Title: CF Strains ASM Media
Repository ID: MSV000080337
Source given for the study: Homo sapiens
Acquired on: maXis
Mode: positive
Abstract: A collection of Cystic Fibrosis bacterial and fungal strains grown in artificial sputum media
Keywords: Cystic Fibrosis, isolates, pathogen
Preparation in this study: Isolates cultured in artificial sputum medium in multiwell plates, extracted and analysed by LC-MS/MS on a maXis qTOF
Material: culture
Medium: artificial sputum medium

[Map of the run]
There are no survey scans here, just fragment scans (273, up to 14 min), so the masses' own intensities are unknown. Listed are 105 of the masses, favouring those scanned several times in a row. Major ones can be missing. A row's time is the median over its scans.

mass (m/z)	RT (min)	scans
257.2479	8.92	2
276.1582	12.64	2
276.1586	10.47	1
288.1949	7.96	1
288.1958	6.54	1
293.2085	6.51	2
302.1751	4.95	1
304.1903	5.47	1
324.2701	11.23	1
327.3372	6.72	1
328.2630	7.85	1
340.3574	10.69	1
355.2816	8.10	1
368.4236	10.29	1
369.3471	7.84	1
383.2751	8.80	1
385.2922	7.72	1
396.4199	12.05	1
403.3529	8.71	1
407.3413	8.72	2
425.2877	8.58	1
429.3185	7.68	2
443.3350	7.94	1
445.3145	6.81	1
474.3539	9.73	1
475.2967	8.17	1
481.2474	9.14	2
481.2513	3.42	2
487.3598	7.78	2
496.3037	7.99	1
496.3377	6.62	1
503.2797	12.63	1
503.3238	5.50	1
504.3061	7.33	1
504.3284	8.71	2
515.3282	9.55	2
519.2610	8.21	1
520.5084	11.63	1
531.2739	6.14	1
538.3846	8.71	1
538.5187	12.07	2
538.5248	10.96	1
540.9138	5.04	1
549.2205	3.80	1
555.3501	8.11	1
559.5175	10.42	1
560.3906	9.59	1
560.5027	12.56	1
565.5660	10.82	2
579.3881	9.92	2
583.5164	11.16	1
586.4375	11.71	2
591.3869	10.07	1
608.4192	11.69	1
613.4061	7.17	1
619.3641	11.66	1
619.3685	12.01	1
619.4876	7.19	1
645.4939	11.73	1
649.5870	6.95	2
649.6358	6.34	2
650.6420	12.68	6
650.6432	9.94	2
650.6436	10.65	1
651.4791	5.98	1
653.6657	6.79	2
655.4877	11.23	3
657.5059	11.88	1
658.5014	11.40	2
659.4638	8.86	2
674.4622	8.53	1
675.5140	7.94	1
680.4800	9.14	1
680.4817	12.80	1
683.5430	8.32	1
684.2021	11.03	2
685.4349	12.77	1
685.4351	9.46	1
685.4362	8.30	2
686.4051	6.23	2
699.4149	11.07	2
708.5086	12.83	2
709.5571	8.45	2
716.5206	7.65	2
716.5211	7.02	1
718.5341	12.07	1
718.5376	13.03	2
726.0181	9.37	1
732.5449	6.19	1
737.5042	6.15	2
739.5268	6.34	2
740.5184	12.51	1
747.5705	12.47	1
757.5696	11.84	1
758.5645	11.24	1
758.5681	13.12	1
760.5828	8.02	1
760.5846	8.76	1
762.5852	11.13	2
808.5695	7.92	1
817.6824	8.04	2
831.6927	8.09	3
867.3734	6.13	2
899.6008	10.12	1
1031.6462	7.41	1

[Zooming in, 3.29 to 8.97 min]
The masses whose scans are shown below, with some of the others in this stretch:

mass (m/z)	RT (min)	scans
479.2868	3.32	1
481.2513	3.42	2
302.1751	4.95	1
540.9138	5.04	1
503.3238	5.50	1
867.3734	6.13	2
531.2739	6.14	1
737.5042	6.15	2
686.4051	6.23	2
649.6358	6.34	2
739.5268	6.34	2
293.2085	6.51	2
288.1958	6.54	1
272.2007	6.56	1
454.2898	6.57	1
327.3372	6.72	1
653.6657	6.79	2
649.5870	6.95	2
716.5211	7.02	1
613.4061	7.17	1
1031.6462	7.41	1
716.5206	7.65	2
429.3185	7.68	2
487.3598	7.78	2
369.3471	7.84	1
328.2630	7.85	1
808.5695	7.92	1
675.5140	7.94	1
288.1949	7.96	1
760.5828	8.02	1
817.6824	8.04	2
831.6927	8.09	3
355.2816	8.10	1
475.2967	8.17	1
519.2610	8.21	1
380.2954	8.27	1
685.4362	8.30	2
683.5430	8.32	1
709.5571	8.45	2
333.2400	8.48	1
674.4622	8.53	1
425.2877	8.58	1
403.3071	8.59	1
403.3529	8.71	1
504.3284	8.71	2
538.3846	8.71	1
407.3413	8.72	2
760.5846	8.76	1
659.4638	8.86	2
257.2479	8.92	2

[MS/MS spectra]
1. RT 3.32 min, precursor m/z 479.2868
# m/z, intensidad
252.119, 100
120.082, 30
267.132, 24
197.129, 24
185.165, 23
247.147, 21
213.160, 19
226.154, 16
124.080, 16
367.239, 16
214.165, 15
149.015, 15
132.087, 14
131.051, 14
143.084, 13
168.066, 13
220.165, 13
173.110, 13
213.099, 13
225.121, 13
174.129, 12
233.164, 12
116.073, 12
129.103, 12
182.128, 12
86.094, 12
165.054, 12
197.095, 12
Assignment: Low-mass fragments fit 120.082 C8H10N+. Often a marker: 120.082 (phenylalanine immonium); isomers are possible.

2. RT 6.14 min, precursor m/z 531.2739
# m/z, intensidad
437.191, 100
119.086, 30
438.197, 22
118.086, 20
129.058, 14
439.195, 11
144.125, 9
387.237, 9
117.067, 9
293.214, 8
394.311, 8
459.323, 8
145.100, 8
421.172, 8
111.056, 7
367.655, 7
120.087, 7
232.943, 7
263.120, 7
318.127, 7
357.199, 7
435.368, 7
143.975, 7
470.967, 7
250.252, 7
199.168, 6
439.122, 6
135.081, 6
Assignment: Low-mass fragments fit 135.081 C9H11O+, 119.086 C9H11+, 118.086 C5H12NO2+, 111.056 C5H7N2O+.

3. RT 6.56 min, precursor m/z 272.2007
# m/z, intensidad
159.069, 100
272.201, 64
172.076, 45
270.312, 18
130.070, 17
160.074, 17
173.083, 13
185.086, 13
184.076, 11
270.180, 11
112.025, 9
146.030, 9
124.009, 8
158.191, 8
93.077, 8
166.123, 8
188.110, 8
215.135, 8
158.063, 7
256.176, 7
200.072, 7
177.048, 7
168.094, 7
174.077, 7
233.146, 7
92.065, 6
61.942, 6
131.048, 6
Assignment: Tentatively 2-Nonylquinolin-4(1h)-One, CCCCCCCCCc1cc(=O)c2ccccc2[nH]1 or a related isomer (C18H25NO, [M+H]+). Estimated probability 0.57. Likely class: Quinolines and derivatives.
Fragment ions: 272.201: precursor; 172.076: C11H10NO+; 166.123: C10H16NO+
Ranked candidates for C18H25NO [M+H]+: 2-Nonylquinolin-4(1h)-One, CCCCCCCCCc1cc(=O)c2ccccc2[nH]1, p=0.31; none of these, p=0.69

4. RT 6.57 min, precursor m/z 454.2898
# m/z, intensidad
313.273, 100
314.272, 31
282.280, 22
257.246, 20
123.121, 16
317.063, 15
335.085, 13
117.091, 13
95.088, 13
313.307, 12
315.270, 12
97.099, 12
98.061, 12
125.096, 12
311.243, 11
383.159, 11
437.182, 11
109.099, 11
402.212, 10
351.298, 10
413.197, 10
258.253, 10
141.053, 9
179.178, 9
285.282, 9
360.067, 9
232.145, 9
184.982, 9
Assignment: A weak lead: LPE 16:0, C21H44NO7P, [M+H]+. Estimated probability 0.57.
Fragment ions: 313.273: C19H37O3+; 282.280: C18H36NO+; 257.246: C16H33O2+; 125.096: C8H13O+; 117.091: C6H13O2+; 98.061: C5H8NO+

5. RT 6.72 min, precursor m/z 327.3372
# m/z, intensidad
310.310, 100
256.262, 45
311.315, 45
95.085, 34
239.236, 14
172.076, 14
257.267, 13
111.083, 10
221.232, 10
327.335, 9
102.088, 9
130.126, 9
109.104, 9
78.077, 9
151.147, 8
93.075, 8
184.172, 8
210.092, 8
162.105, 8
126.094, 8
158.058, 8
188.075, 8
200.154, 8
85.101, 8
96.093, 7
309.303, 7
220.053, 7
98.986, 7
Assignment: Likely palmitoylputrescine, CCCCCCCCCCCCCCCC(=O)NCCCCN or a close isomer (C20H42N2O, [M+H]+). Estimated probability 0.73.
Fragment ions: 327.335: precursor; 310.310: C20H40NO+; 256.262: C16H34NO+; 239.236: C16H31O+; 95.085: C7H11+; 85.101: C6H13+
Ranked candidates for C20H42N2O [M+H]+: palmitoylputrescine, CCCCCCCCCCCCCCCC(=O)NCCCCN, p=0.15; N-(2-aminoethyl)octadecanamide, CCCCCCCCCCCCCCCCCC(=O)NCCN, p=0.06; none of these, p=0.79

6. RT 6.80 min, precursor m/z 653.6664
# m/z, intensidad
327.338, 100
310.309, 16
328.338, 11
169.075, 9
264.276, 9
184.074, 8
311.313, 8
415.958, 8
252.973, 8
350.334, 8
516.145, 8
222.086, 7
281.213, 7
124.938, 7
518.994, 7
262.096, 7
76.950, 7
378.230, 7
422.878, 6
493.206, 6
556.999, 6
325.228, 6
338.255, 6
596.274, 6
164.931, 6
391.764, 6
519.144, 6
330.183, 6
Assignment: Appears at about the same time as scan 5, and together they fit one molecule, C20H42N2O, as [M+H]+ there and [2M+H]+ here. So this ion is probably C40H85N4O2+.
Fragment ions: 327.338: C20H43N2O+; 310.309: C20H40NO+

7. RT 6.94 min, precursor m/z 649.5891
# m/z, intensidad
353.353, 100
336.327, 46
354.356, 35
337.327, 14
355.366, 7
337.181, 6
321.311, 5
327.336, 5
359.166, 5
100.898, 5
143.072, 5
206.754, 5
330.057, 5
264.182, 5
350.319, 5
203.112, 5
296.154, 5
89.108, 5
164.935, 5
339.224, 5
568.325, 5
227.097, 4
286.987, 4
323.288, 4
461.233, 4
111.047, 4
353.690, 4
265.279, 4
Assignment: Ion formula probably C40H77N2O4+. Estimated probability 0.66.
Fragment ions: 355.366: C22H47N2O+; 353.353: C22H45N2O+; 336.327: C22H42NO+; 327.336: C20H43N2O+; 89.108: C4H13N2+

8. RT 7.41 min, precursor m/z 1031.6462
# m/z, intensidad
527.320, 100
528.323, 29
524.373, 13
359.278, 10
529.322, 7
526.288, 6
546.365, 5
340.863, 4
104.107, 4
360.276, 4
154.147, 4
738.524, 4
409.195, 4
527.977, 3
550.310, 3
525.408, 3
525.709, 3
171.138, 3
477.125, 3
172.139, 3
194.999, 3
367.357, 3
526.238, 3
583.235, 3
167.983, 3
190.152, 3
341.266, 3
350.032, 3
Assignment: Ion formula probably C52H96NaO18+. Much of the strong signal is not assigned to this ion.

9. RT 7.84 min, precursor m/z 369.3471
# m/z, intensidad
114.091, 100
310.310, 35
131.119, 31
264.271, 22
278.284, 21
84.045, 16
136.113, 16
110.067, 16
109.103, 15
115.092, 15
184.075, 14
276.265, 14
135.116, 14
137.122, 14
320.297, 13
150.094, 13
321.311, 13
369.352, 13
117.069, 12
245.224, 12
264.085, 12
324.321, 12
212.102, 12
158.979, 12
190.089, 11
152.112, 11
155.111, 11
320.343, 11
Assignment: Candidate ion formulas, none certain: C22H45N2O2+ 0.46. Losses from the precursor: C3H9NO2 to 278.284. Low-mass fragments fit 136.113 C9H14N+, 84.045 C4H6NO+. Often a marker: 84.045 (glutamate or glutamine fragment); isomers are possible.

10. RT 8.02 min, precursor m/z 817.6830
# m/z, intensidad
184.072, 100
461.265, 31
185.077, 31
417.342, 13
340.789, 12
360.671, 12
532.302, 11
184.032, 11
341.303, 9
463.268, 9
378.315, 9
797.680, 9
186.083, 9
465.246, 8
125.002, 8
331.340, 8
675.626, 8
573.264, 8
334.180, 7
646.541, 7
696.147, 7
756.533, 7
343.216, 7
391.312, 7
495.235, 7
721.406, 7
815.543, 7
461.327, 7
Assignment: A weak lead: PC O-38:2, C46H90NO7P, [M+NH4]+. Estimated probability 0.64.
Fragment ions: 341.303: C21H41O3+; 184.072: C5H15NO4P+

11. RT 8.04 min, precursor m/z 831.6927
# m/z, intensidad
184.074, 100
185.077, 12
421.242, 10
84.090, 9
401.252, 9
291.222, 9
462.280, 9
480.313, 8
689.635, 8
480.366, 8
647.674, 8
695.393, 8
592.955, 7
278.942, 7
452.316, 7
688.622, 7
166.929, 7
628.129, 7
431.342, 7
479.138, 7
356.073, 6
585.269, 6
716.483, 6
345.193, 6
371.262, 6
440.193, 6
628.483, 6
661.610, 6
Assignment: Ion formula probably C47H96N2O7P+.
Fragment ions: 647.674: C44H87O2+; 184.074: C5H15NO4P+

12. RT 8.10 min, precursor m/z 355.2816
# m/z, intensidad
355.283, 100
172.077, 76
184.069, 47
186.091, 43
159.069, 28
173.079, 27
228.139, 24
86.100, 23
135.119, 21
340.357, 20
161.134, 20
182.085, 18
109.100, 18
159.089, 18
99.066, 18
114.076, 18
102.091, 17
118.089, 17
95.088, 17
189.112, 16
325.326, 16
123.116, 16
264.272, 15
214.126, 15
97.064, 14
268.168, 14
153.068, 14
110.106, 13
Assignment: Ion formula probably C21H39O4+. This spectrum alone may not be enough to confirm it. Much of the strong signal is not assigned to this ion.

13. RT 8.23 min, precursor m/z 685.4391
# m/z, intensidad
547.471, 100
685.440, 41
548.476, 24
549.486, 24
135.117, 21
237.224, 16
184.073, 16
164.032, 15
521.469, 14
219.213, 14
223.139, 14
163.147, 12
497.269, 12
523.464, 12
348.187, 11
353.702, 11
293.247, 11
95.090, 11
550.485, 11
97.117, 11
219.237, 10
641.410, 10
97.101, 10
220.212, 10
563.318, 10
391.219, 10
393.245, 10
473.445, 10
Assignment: Low-mass fragments fit 135.117 C10H15+, 97.101 C7H13+.

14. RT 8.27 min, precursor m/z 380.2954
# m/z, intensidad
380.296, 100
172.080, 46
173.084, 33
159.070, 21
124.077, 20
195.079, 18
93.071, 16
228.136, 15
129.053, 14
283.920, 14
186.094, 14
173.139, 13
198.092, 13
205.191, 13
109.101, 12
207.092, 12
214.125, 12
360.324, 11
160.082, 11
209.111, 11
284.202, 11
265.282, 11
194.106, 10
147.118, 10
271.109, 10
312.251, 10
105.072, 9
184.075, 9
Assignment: Ion formula probably C26H38NO+. This scan alone may not settle the call.

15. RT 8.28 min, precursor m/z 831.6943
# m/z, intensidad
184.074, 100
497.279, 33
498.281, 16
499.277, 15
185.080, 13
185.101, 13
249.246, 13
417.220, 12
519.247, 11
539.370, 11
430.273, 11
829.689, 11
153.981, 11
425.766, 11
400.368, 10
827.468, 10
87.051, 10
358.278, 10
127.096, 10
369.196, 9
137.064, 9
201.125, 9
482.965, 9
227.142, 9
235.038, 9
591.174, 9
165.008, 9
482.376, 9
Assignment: A weak lead: SM 42:0;O4, C47H97N2O8P, [M+H-H2O]+.

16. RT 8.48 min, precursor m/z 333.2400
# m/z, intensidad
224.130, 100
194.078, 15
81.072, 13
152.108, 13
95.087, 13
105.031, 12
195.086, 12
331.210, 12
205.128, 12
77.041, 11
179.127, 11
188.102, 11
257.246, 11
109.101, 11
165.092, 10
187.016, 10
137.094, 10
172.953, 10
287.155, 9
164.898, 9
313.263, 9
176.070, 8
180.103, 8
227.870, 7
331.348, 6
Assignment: Low-mass fragments fit 109.101 C8H13+, 95.087 C7H11+.

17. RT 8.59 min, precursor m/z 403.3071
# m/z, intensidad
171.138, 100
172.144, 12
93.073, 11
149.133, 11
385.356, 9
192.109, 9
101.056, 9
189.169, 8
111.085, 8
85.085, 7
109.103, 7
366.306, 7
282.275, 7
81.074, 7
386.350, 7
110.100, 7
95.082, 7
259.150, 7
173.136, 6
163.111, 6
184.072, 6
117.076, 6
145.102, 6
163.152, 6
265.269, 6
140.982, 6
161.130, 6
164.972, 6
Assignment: Likely Triethylene glycol bis(2-ethylhexanoate), CCCCC(CC)C(=O)OCCOCCOCCOC(=O)C(CC)CCCC or a close isomer (C22H42O6, [M+H]+). Estimated probability 0.74.
Fragment ions: 171.138: C10H19O2+; 163.111: C11H15O+; 149.133: C11H17+; 145.102: C11H13+
Ranked candidates for C22H42O6 [M+H]+: Triethylene glycol bis(2-ethylhexanoate), CCCCC(CC)C(=O)OCCOCCOCCOC(=O)C(CC)CCCC, p=0.43; 2-[2-(2-octanoyloxyethoxy)ethoxy]ethyl octanoate, CCCCCCCC(=O)OCCOCCOCCOC(=O)CCCCCCC, p=0.05; none of these, p=0.52

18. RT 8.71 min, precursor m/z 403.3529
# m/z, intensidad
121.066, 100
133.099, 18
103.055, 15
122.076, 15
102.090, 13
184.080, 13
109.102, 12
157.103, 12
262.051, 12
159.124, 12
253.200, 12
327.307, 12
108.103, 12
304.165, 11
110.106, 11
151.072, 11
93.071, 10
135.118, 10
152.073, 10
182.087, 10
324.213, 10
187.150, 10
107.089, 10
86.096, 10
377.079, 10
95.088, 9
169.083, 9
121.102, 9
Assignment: Candidate ion formulas, none certain: C22H47N2O4+ 0.31. Low-mass fragments fit 135.118 C10H15+, 121.102 C9H13+, 121.066 C8H9O+, 109.102 C8H13+, 103.055 C8H7+, 93.071 C7H9+, 86.096 C5H12N+.

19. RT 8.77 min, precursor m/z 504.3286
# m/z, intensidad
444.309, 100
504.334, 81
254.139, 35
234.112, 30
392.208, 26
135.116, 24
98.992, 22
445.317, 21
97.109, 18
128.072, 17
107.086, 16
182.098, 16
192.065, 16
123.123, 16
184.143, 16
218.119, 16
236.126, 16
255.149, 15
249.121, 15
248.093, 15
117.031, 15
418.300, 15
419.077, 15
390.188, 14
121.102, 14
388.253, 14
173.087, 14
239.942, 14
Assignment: Losses from the precursor: C2H4O2 to 444.309. Low-mass fragments fit 121.102 C9H13+, 107.086 C8H11+.

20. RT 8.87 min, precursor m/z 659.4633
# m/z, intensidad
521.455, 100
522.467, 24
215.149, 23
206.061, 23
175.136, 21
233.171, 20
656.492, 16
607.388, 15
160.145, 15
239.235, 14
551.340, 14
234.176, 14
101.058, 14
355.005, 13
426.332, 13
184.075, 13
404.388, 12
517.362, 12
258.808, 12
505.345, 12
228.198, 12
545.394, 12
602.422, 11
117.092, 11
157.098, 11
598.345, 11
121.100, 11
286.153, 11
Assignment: Low-mass fragments fit 160.145 C7H18N3O+.

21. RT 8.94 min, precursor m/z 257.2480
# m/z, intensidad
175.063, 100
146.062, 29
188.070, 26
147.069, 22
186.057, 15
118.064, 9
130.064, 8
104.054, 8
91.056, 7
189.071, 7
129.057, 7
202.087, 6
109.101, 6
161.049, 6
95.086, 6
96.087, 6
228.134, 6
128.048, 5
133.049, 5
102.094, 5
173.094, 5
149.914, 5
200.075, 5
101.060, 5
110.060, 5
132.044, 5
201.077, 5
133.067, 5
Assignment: Ion formula probably C16H33O2+. This scan alone may not settle the call. Much of the strong signal is not assigned to this ion.

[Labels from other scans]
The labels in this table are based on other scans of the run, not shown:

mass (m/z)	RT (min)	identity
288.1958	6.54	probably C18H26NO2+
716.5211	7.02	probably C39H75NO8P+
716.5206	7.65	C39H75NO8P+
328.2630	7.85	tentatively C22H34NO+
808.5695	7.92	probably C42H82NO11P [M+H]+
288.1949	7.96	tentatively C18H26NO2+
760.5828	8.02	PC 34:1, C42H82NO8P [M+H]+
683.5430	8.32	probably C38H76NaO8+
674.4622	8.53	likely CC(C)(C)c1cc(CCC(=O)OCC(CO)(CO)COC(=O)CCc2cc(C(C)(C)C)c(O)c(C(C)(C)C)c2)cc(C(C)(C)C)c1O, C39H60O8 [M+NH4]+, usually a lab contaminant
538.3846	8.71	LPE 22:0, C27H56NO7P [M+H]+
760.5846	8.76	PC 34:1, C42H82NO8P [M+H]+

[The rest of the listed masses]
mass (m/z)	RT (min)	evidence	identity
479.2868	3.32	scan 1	no label
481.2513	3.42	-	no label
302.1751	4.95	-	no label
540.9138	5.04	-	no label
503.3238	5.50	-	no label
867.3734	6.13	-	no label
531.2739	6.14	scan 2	no label
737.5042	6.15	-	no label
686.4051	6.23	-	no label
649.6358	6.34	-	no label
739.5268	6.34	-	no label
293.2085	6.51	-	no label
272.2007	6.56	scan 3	tentatively 2-Nonylquinolin-4(1h)-One or an isomer, C18H25NO [M+H]+
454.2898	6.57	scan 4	tentatively LPE 16:0, C21H44NO7P [M+H]+
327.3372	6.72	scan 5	likely palmitoylputrescine or an isomer, C20H42N2O [M+H]+
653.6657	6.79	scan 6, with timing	probably [2M+H]+ of the molecule that gives 327.3372 (likely palmitoylputrescine or an isomer)
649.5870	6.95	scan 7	tentatively C40H77N2O4+
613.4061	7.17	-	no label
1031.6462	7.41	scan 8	tentatively C52H96NaO18+ (the spectrum may be mixed)
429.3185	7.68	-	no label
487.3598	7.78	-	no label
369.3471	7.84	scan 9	no label
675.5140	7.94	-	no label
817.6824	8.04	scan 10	tentatively PC O-38:2, C46H90NO7P [M+NH4]+
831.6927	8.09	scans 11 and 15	tentatively SM 42:0;O4, C47H97N2O8P [M+H-H2O]+
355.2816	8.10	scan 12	tentatively C21H39O4+ (the spectrum may be mixed)
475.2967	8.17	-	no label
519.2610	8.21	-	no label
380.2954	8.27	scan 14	tentatively C26H38NO+
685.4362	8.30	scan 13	no label
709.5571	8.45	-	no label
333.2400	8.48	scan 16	no label
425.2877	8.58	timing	probably [M+Na]+ of the molecule that gives 403.3071 (likely Triethylene glycol bis(2-ethylhexanoate) or an isomer), usually a lab contaminant
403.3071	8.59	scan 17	likely Triethylene glycol bis(2-ethylhexanoate) or an isomer, C22H42O6 [M+H]+, usually a lab contaminant
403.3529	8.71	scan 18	no label
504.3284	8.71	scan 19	no label
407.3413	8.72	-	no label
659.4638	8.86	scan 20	no label
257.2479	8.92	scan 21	tentatively C16H33O2+ (the spectrum may be mixed)

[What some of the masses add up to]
- At 6.72 min, 2 masses probably come from one molecule, likely palmitoylputrescine or an isomer (C20H42N2O): 327.3372 [M+H]+ and 653.6657 [2M+H]+.
- At 8.59 min, 2 masses probably come from one molecule, likely Triethylene glycol bis(2-ethylhexanoate) or an isomer (C22H42O6), usually a lab contaminant: 403.3071 [M+H]+ and 425.2877 [M+Na]+.